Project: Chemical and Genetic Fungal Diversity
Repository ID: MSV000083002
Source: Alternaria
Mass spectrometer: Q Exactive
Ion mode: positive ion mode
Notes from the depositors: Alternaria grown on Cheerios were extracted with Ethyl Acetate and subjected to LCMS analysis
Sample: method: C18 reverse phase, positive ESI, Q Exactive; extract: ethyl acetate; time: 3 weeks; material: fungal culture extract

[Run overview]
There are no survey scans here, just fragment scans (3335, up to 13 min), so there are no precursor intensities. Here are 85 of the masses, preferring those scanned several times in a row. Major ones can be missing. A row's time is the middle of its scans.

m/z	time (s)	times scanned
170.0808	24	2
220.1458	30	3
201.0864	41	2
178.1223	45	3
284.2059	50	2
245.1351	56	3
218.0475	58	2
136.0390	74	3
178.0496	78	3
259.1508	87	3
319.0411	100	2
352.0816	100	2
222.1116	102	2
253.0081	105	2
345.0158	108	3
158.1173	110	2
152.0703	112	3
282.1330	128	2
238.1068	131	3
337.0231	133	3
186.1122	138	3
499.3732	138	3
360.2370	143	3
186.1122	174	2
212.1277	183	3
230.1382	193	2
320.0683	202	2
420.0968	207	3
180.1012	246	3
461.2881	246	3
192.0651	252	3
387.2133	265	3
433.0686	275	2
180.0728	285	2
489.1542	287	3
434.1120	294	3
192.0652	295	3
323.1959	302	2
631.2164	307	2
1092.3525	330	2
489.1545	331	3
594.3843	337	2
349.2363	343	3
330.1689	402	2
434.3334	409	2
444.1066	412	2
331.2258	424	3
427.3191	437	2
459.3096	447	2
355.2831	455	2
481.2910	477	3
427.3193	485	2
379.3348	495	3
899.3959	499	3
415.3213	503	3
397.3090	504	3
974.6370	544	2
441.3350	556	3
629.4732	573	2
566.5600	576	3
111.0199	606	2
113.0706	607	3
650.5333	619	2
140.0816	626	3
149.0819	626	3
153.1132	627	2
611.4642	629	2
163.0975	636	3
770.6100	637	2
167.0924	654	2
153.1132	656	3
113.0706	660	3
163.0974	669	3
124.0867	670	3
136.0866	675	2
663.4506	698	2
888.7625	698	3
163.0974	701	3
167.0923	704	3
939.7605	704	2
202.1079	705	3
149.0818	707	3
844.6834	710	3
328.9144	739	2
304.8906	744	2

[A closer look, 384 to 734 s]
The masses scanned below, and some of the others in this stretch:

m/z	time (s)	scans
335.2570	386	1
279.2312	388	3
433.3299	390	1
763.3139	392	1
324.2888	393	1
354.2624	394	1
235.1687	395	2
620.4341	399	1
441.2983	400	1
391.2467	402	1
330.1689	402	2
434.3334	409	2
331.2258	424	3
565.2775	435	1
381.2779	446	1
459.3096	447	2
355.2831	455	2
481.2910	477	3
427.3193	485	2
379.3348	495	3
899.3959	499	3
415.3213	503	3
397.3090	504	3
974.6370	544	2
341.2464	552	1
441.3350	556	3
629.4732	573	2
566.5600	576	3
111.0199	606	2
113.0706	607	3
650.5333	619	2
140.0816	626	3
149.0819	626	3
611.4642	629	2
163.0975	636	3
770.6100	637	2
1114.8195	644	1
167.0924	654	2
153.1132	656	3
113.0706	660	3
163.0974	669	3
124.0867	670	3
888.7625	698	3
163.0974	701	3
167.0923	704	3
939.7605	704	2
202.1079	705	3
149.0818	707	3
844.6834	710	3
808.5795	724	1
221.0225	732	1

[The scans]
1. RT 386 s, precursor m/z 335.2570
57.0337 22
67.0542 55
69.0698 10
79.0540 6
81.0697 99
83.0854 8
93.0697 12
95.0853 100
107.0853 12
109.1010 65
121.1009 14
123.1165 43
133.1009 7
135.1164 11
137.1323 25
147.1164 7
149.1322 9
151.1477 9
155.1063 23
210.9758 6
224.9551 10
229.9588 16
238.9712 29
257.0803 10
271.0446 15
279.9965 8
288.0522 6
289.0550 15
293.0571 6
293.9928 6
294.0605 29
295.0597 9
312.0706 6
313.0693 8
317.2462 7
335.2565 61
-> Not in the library, but it fragments like FA 20:3 offset by +27.9949 = +CO. That gives C21H34O3 ([M+H]+). The link is tentative.
Assigned peaks: 335.2565: precursor; 317.2462: C21H33O2+ (H2O lost); 151.1477: C11H19+ (C10H16O3 lost); 149.1322: C11H17+ (C10H18O3 lost); 147.1164: C11H15+ (C10H20O3 lost); 137.1323: C10H17+ (C11H18O3 lost); 135.1164: C10H15+; 133.1009: C10H13+; 123.1165: C9H15+; 121.1009: C9H13+; 109.1010: C8H13+; 107.0853: C8H11+; 95.0853: C7H11+; 93.0697: C7H9+; 83.0854: C6H11+; 81.0697: C6H9+; 79.0540: C6H7+; 69.0698: C5H9+; 67.0542: C5H7+

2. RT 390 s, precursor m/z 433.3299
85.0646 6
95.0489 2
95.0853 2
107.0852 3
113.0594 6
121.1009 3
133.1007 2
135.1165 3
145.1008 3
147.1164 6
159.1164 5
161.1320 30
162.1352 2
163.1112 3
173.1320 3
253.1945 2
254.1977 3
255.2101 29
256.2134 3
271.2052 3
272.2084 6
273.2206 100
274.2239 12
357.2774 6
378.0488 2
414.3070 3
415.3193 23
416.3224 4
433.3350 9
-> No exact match. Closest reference: Tigogenin, CC1CCC2(OC1)OC1CC3C4CCC5CC(O)CCC5(C)C4CCC3(C)C1C2C ([M+H]+ 417.3363), shifted by +15.9949 (+O). Likely C27H44O4, observed as [M+H]+. The link is tentative.
Assigned peaks: 433.3350: precursor; 273.2206: C19H29O+ (C8H16O3 lost); 271.2052: C19H27O+ (C8H18O3 lost); 255.2101: C19H27+ (C8H18O4 lost); 173.1320: C13H17+; 163.1112: C11H15O+; 161.1320: C12H17+; 159.1164: C12H15+; 147.1164: C11H15+; 145.1008: C11H13+; 135.1165: C10H15+; 133.1007: C10H13+; 121.1009: C9H13+; 107.0852: C8H11+; 95.0853: C7H11+; 95.0489: C6H7O+; 85.0646: C5H9O+

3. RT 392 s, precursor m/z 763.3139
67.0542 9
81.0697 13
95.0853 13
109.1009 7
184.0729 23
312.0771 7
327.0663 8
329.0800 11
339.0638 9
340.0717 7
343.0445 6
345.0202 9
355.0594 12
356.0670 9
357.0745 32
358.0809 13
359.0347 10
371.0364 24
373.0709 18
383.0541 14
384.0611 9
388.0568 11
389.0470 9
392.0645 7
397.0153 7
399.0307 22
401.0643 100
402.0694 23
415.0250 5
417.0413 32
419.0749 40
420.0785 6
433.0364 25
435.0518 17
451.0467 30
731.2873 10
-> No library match. Formula: undetermined. Low-mass fragments fit 109.1009 C8H13+, 95.0853 C7H11+, 81.0697 C6H9+, 67.0542 C5H7+.

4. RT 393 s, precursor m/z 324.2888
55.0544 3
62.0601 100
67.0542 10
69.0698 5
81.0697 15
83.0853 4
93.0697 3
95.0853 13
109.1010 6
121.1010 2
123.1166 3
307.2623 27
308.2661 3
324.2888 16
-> Composition C20H38NO2+; not identified further. Confidence 1.00. Class: Organonitrogen compounds.
Assigned peaks: 324.2888: precursor; 307.2623: C20H35O2+ (NH3 lost); 109.1010: C8H13+; 95.0853: C7H11+; 81.0697: C6H9+; 69.0698: C5H9+; 67.0542: C5H7+; 62.0601: C2H8NO+

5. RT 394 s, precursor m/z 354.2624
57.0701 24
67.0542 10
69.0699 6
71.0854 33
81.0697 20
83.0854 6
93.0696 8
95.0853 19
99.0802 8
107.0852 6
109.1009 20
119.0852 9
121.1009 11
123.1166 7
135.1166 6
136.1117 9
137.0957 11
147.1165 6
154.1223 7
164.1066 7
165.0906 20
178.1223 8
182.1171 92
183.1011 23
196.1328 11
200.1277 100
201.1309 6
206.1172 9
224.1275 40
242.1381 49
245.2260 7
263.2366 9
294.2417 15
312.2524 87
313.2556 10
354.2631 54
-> Composition C20H36NO4+; not identified further. Confidence 1.00.
Assigned peaks: 354.2631: precursor; 312.2524: C18H34NO3+ (C2H2O lost); 294.2417: C18H32NO2+ (C2H4O2 lost); 263.2366: C18H31O+ (C2H5NO3 lost); 245.2260: C18H29+ (C2H7NO4 lost); 242.1381: C12H20NO4+ (C8H16 lost); 224.1275: C12H18NO3+ (C8H18O lost); 200.1277: C10H18NO3+ (C10H18O lost); 196.1328: C11H18NO2+ (C9H18O2 lost); 183.1011: C10H15O3+ (C10H21NO lost); 182.1171: C10H16NO2+ (C10H20O2 lost); 178.1223: C11H16NO+ (C9H20O3 lost); 165.0906: C10H13O2+ (C10H23NO2 lost); 164.1066: C10H14NO+ (C10H22O3 lost); 154.1223: C9H16NO+; 147.1165: C11H15+; 137.0957: C9H13O+; 136.1117: C9H14N+; 135.1166: C10H15+; 123.1166: C9H15+; 121.1009: C9H13+; 119.0852: C9H11+; 109.1009: C8H13+; 107.0852: C8H11+; 99.0802: C6H11O+; 95.0853: C7H11+; 93.0696: C7H9+; 83.0854: C6H11+; 81.0697: C6H9+; 71.0854: C5H11+; 69.0699: C5H9+; 67.0542: C5H7+; 57.0701: C4H9+

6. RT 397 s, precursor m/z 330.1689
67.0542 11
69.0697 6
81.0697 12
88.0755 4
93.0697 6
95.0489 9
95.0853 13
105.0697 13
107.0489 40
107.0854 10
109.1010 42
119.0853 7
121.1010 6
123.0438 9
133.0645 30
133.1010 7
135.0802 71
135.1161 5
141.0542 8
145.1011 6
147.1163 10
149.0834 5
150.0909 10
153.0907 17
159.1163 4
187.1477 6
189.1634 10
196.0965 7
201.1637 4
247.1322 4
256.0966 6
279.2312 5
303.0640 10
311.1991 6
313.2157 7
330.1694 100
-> Composition C19H24NO4+; not identified further. Confidence 0.99.
Assigned peaks: 330.1694: precursor; 256.0966: C15H14NO3+ (C4H10O lost); 247.1322: C15H19O3+ (C4H5NO lost); 201.1637: C15H21+ (C4H3NO4 lost); 196.0965: C10H14NO3+ (C9H10O lost); 189.1634: C14H21+ (C5H3NO4 lost); 187.1477: C14H19+ (C5H5NO4 lost); 159.1163: C12H15+ (C7H9NO4 lost); 153.0907: C9H13O2+ (C10H11NO2 lost); 150.0909: C9H12NO+ (C10H12O3 lost); 147.1163: C11H15+ (C8H9NO4 lost); 145.1011: C11H13+ (C8H11NO4 lost); 141.0542: C7H9O3+ (C12H15NO lost); 135.1161: C10H15+ (C9H9NO4 lost); 135.0802: C9H11O+ (C10H13NO3 lost); 133.1010: C10H13+ (C9H11NO4 lost); 133.0645: C9H9O+ (C10H15NO3 lost); 123.0438: C7H7O2+; 121.1010: C9H13+; 119.0853: C9H11+; 109.1010: C8H13+; 107.0854: C8H11+; 107.0489: C7H7O+; 105.0697: C8H9+; 95.0853: C7H11+; 95.0489: C6H7O+; 93.0697: C7H9+; 88.0755: C4H10NO+; 81.0697: C6H9+; 69.0697: C5H9+; 67.0542: C5H7+

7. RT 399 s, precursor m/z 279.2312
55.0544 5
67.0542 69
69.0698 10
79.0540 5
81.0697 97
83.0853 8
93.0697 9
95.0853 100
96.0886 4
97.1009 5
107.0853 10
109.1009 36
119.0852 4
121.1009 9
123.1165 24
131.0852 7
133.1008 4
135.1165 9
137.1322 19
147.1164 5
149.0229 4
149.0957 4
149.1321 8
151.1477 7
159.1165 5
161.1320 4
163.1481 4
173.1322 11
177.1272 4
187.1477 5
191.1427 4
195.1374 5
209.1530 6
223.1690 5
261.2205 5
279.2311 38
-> Composition C18H31O2+; not identified further. Confidence 1.00. Class: Fatty Acyls.
Assigned peaks: 279.2311: precursor; 261.2205: C18H29O+ (H2O lost); 223.1690: C14H23O2+ (C4H8 lost); 209.1530: C13H21O2+ (C5H10 lost); 195.1374: C12H19O2+ (C6H12 lost); 191.1427: C13H19O+ (C5H12O lost); 151.1477: C11H19+ (C7H12O2 lost); 149.1321: C11H17+ (C7H14O2 lost); 147.1164: C11H15+ (C7H16O2 lost); 137.1322: C10H17+ (C8H14O2 lost); 135.1165: C10H15+ (C8H16O2 lost); 133.1008: C10H13+ (C8H18O2 lost); 131.0852: C10H11+; 123.1165: C9H15+ (C9H16O2 lost); 121.1009: C9H13+ (C9H18O2 lost); 119.0852: C9H11+ (C9H20O2 lost); 109.1009: C8H13+ (C10H18O2 lost); 107.0853: C8H11+ (C10H20O2 lost); 97.1009: C7H13+ (C11H18O2 lost); 95.0853: C7H11+ (C11H20O2 lost); 93.0697: C7H9+ (C11H22O2 lost); 83.0853: C6H11+ (C12H20O2 lost); 81.0697: C6H9+ (C12H22O2 lost); 79.0540: C6H7+; 69.0698: C5H9+; 67.0542: C5H7+; 55.0544: C4H7+

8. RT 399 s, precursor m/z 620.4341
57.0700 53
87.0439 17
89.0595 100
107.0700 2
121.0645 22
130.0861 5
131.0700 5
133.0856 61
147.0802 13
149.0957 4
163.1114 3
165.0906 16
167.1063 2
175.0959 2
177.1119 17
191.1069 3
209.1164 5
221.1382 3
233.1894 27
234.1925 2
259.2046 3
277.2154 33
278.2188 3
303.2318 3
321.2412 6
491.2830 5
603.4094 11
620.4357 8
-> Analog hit: Nonoxynol-9 | CCCCCCCCCc1ccc(OCCOCCOCCOCCOCCOCCOCCOCCOCCO)cc1 | [M+NH4]+ | delta -14.0157 | -CH2. Formula C32H58O10, [M+NH4]+. Most simply one CH2 fewer (demethylated form or lower homolog), position undetermined. Treat the relationship as a lead only.
Assigned peaks: 620.4357: precursor; 603.4094: C32H59O10+ (NH3 lost); 491.2830: C24H43O10+ (C8H19N lost); 321.2412: C20H33O3+; 277.2154: C18H29O2+; 259.2046: C18H27O+; 233.1894: C16H25O+; 221.1382: C10H21O5+; 209.1164: C12H17O3+; 191.1069: C12H15O2+; 177.1119: C8H17O4+; 175.0959: C8H15O4+; 165.0906: C10H13O2+; 163.1114: C11H15O+; 149.0957: C10H13O+; 147.0802: C10H11O+; 133.0856: C6H13O3+; 131.0700: C6H11O3+; 121.0645: C8H9O+; 107.0700: C4H11O3+; 89.0595: C4H9O2+; 87.0439: C4H7O2+; 57.0700: C4H9+

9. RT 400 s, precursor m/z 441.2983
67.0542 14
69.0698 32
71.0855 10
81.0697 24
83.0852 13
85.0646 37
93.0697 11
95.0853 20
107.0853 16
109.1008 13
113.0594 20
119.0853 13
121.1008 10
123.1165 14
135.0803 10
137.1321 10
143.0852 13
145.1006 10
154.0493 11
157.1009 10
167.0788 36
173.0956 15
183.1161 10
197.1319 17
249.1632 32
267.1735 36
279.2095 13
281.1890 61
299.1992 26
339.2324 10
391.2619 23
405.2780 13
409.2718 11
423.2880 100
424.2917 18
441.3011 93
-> Composition C28H41O4+; not identified further. Confidence 0.94.
Assigned peaks: 441.3011: precursor; 423.2880: C28H39O3+ (H2O lost); 409.2718: C27H37O3+ (CH4O lost); 405.2780: C28H37O2+ (2 H2O lost); 391.2619: C27H35O2+; 299.1992: C20H27O2+ (C8H14O2 lost); 281.1890: C20H25O+ (C8H16O3 lost); 279.2095: C21H27+ (C7H14O4 lost); 267.1735: C19H23O+ (C9H18O3 lost); 249.1632: C19H21+ (C9H20O4 lost); 197.1319: C15H17+; 183.1161: C14H15+; 173.0956: C12H13O+; 157.1009: C12H13+; 145.1006: C11H13+; 143.0852: C11H11+; 137.1321: C10H17+; 135.0803: C9H11O+; 123.1165: C9H15+; 121.1008: C9H13+; 119.0853: C9H11+; 113.0594: C6H9O2+; 109.1008: C8H13+; 107.0853: C8H11+; 95.0853: C7H11+; 93.0697: C7H9+; 85.0646: C5H9O+; 83.0852: C6H11+; 81.0697: C6H9+; 71.0855: C5H11+; 69.0698: C5H9+; 67.0542: C5H7+

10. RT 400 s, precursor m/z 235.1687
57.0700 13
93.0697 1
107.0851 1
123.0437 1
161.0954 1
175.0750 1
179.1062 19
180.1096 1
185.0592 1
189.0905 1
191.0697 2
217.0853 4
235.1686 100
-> Ion C15H23O2+, likely [M+H]+ of C15H22O2; structure open. Confidence 0.95.
Assigned peaks: 235.1686: precursor; 179.1062: C11H15O2+ (C4H8 lost); 123.0437: C7H7O2+ (C8H16 lost); 57.0700: C4H9+ (C11H14O2 lost)
Chance of each structure for C15H22O2 [M+H]+: 3,5-Ditert-butyl-4-hydroxybenzaldehyde, CC(C)(C)c1cc(C=O)cc(C(C)(C)C)c1O (0.38); 3,5-Di-tert-butylsalicylaldehyde, CC(C)(C)c1cc(C=O)c(O)c(C(C)(C)C)c1 (0.19); 3,5-Di-tert-butylbenzoic acid, CC(C)(C)c1cc(C(=O)O)cc(C(C)(C)C)c1 (0.04); not listed (0.39)

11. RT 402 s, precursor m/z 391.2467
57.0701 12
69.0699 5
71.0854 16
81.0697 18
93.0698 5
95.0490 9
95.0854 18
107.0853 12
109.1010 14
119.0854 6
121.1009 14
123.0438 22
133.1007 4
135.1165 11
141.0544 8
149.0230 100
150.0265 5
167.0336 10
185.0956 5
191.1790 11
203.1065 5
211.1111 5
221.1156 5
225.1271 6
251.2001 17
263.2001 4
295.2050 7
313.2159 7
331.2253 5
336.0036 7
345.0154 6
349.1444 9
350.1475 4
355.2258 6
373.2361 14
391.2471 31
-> Composition C23H35O5+; not identified further. Confidence 1.00. Class: Prenol lipids.
Assigned peaks: 391.2471: precursor; 373.2361: C23H33O4+ (H2O lost); 355.2258: C23H31O3+ (2 H2O lost); 331.2253: C21H31O3+ (C2H4O2 lost); 313.2159: C21H29O2+ (C2H6O3 lost); 295.2050: C21H27O+; 263.2001: C17H27O2+ (C6H8O3 lost); 251.2001: C16H27O2+ (C7H8O3 lost); 211.1111: C15H15O+; 203.1065: C13H15O2+ (C10H20O3 lost); 191.1790: C14H23+; 185.0956: C13H13O+; 167.0336: C8H7O4+; 149.0230: C8H5O3+; 141.0544: C7H9O3+; 135.1165: C10H15+; 133.1007: C10H13+; 123.0438: C7H7O2+; 121.1009: C9H13+; 119.0854: C9H11+; 109.1010: C8H13+; 107.0853: C8H11+; 95.0854: C7H11+; 95.0490: C6H7O+; 93.0698: C7H9+; 81.0697: C6H9+; 71.0854: C5H11+; 69.0699: C5H9+; 57.0701: C4H9+

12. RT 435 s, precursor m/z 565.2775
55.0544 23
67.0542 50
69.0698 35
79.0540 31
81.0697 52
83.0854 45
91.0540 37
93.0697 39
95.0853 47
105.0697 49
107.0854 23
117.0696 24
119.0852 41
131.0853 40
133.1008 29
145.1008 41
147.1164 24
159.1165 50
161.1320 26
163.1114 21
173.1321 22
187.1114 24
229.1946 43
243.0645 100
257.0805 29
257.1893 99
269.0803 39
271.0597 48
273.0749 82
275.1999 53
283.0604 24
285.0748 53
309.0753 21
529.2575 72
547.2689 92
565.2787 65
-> Best ion formula, uncertain: C33H41O8+. Confidence 0.81.
Assigned peaks: 565.2787: precursor; 547.2689: C33H39O7+ (H2O lost); 529.2575: C33H37O6+ (2 H2O lost); 309.0753: C18H13O5+; 285.0748: C16H13O5+; 283.0604: C16H11O5+; 275.1999: C18H27O2+; 273.0749: C15H13O5+; 271.0597: C15H11O5+; 269.0803: C16H13O4+; 257.1893: C18H25O+; 257.0805: C15H13O4+; 243.0645: C14H11O4+; 229.1946: C17H25+; 187.1114: C13H15O+; 173.1321: C13H17+; 163.1114: C11H15O+; 161.1320: C12H17+; 159.1165: C12H15+; 147.1164: C11H15+; 145.1008: C11H13+; 133.1008: C10H13+; 131.0853: C10H11+; 119.0852: C9H11+; 117.0696: C9H9+; 107.0854: C8H11+; 105.0697: C8H9+; 95.0853: C7H11+; 93.0697: C7H9+; 91.0540: C7H7+; 83.0854: C6H11+; 81.0697: C6H9+; 79.0540: C6H7+; 69.0698: C5H9+; 67.0542: C5H7+; 55.0544: C4H7+

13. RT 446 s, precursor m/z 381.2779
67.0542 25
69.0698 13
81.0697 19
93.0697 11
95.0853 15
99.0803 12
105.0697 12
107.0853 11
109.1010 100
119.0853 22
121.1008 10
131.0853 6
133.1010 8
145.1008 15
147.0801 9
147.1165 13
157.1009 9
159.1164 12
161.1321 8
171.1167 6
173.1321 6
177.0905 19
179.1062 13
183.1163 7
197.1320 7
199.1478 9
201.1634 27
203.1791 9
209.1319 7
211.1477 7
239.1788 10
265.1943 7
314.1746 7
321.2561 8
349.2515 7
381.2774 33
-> Ion C26H37O2+, likely [M+H-2H2O]+ of C26H40O4; structure open. Confidence 0.81. Class: Prenol lipids.
Assigned peaks: 381.2774: precursor; 349.2515: C25H33O+ (CH4O lost); 321.2561: C24H33+ (C2H4O2 lost); 265.1943: C20H25+ (C6H12O2 lost); 239.1788: C18H23+ (C8H14O2 lost); 211.1477: C16H19+ (C10H18O2 lost); 209.1319: C16H17+ (C10H20O2 lost); 203.1791: C15H23+ (C11H14O2 lost); 201.1634: C15H21+ (C11H16O2 lost); 199.1478: C15H19+ (C11H18O2 lost); 197.1320: C15H17+ (C11H20O2 lost); 183.1163: C14H15+ (C12H22O2 lost); 179.1062: C11H15O2+; 177.0905: C11H13O2+; 173.1321: C13H17+; 171.1167: C13H15+; 161.1321: C12H17+; 159.1164: C12H15+; 157.1009: C12H13+; 147.1165: C11H15+; 147.0801: C10H11O+; 145.1008: C11H13+; 133.1010: C10H13+; 131.0853: C10H11+; 121.1008: C9H13+; 119.0853: C9H11+; 109.1010: C8H13+; 107.0853: C8H11+; 105.0697: C8H9+; 99.0803: C6H11O+; 95.0853: C7H11+; 93.0697: C7H9+; 81.0697: C6H9+; 69.0698: C5H9+; 67.0542: C5H7+
Chance of each structure for C26H40O4 [M+H-2H2O]+: COC1CC2C(C)(CCC23OC(C=C(C)C)CC3C)CC2C3C1=COC3CC2(C)O (0.11); not listed (0.89)

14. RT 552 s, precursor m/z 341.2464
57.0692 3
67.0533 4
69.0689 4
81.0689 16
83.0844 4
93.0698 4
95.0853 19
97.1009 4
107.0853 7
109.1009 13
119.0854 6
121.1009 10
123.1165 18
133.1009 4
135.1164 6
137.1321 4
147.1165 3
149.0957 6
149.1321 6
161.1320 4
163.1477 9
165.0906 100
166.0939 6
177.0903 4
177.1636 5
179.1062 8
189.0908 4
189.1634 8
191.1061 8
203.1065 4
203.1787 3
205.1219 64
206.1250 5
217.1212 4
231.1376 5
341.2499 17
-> Composition C23H33O2+; not identified further. Confidence 0.98.
Assigned peaks: 341.2499: precursor; 231.1376: C15H19O2+ (C8H14 lost); 205.1219: C13H17O2+ (C10H16 lost); 203.1065: C13H15O2+ (C10H18 lost); 191.1061: C12H15O2+ (C11H18 lost); 189.1634: C14H21+ (C9H12O2 lost); 189.0908: C12H13O2+ (C11H20 lost); 179.1062: C11H15O2+ (C12H18 lost); 177.1636: C13H21+ (C10H12O2 lost); 165.0906: C10H13O2+ (C13H20 lost); 163.1477: C12H19+ (C11H14O2 lost); 149.1321: C11H17+ (C12H16O2 lost); 149.0957: C10H13O+ (C13H20O lost); 135.1164: C10H15+; 123.1165: C9H15+; 121.1009: C9H13+; 119.0854: C9H11+; 109.1009: C8H13+; 107.0853: C8H11+; 97.1009: C7H13+; 95.0853: C7H11+; 83.0844: C6H11+; 81.0689: C6H9+; 69.0689: C5H9+; 67.0533: C5H7+

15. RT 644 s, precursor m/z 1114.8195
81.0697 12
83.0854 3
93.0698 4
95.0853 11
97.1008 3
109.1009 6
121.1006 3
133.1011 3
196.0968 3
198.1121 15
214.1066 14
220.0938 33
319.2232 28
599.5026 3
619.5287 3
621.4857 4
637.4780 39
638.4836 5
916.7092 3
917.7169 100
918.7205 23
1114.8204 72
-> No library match. Formula: undetermined. Low-mass fragments fit 109.1009 C8H13+, 95.0853 C7H11+, 81.0697 C6H9+.

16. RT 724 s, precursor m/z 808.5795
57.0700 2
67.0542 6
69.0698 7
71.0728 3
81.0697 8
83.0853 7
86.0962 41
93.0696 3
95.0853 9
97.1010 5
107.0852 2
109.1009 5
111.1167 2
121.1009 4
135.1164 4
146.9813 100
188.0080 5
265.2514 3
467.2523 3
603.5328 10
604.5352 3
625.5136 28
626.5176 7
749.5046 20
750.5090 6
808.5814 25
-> Composition C44H84NNaO8P+; not identified further. Confidence 0.99. Class: Glycerophospholipids.
Assigned peaks: 808.5814: precursor; 749.5046: C41H75NaO8P+ (C3H9N lost); 188.0080: C4H8NNaO4P+; 146.9813: C2H5NaO4P+; 135.1164: C10H15+; 109.1009: C8H13+; 97.1010: C7H13+; 95.0853: C7H11+; 86.0962: C5H12N+; 83.0853: C6H11+; 81.0697: C6H9+; 69.0698: C5H9+; 67.0542: C5H7+

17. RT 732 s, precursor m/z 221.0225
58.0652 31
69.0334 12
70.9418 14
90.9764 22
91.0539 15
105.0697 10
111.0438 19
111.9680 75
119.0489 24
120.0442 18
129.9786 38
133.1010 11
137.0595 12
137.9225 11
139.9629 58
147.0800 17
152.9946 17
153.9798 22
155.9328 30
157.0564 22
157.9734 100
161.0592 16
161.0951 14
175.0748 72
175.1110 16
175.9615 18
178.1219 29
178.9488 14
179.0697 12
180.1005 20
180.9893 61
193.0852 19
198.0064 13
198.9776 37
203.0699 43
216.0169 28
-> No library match. Formula: undetermined. Low-mass fragments fit 137.0595 C8H9O2+, 111.0438 C6H7O2+, 69.0334 C4H5O+, 58.0652 C3H8N+.

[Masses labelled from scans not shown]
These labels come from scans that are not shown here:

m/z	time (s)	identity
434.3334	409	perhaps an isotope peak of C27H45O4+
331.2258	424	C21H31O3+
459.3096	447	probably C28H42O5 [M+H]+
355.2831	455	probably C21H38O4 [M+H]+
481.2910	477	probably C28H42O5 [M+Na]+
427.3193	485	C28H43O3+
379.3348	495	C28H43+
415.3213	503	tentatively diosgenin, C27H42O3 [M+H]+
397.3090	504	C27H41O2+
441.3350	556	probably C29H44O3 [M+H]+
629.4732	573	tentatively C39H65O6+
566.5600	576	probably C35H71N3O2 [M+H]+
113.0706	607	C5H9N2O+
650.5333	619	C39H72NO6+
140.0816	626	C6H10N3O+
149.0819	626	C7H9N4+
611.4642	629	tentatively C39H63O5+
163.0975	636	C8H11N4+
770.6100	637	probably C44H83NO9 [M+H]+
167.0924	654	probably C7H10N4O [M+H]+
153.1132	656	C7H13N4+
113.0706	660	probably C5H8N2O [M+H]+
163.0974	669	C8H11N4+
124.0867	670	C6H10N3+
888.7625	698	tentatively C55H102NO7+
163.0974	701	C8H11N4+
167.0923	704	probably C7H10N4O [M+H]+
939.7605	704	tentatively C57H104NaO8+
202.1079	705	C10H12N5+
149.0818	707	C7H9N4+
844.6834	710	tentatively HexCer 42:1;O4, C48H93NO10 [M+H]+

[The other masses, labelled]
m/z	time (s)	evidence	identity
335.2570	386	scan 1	probably C21H34O3 [M+H]+
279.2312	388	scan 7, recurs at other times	C18H31O2+ (perhaps background, or a peak's tail)
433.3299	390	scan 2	probably C27H44O4 [M+H]+
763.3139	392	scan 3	unassigned
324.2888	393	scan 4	C20H38NO2+
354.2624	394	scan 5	C20H36NO4+
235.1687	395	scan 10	probably C15H22O2 [M+H]+
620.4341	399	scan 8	probably C32H58O10 [M+NH4]+
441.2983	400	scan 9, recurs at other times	C28H41O4+ (perhaps background, or a peak's tail)
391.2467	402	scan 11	C23H35O5+
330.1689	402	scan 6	C19H24NO4+
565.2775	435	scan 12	tentatively C33H41O8+
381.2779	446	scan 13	probably C26H40O4 [M+H-2H2O]+
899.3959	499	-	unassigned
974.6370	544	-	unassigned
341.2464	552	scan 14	C23H33O2+
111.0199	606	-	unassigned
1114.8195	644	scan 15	unassigned
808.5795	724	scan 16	C44H84NNaO8P+
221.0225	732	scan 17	unassigned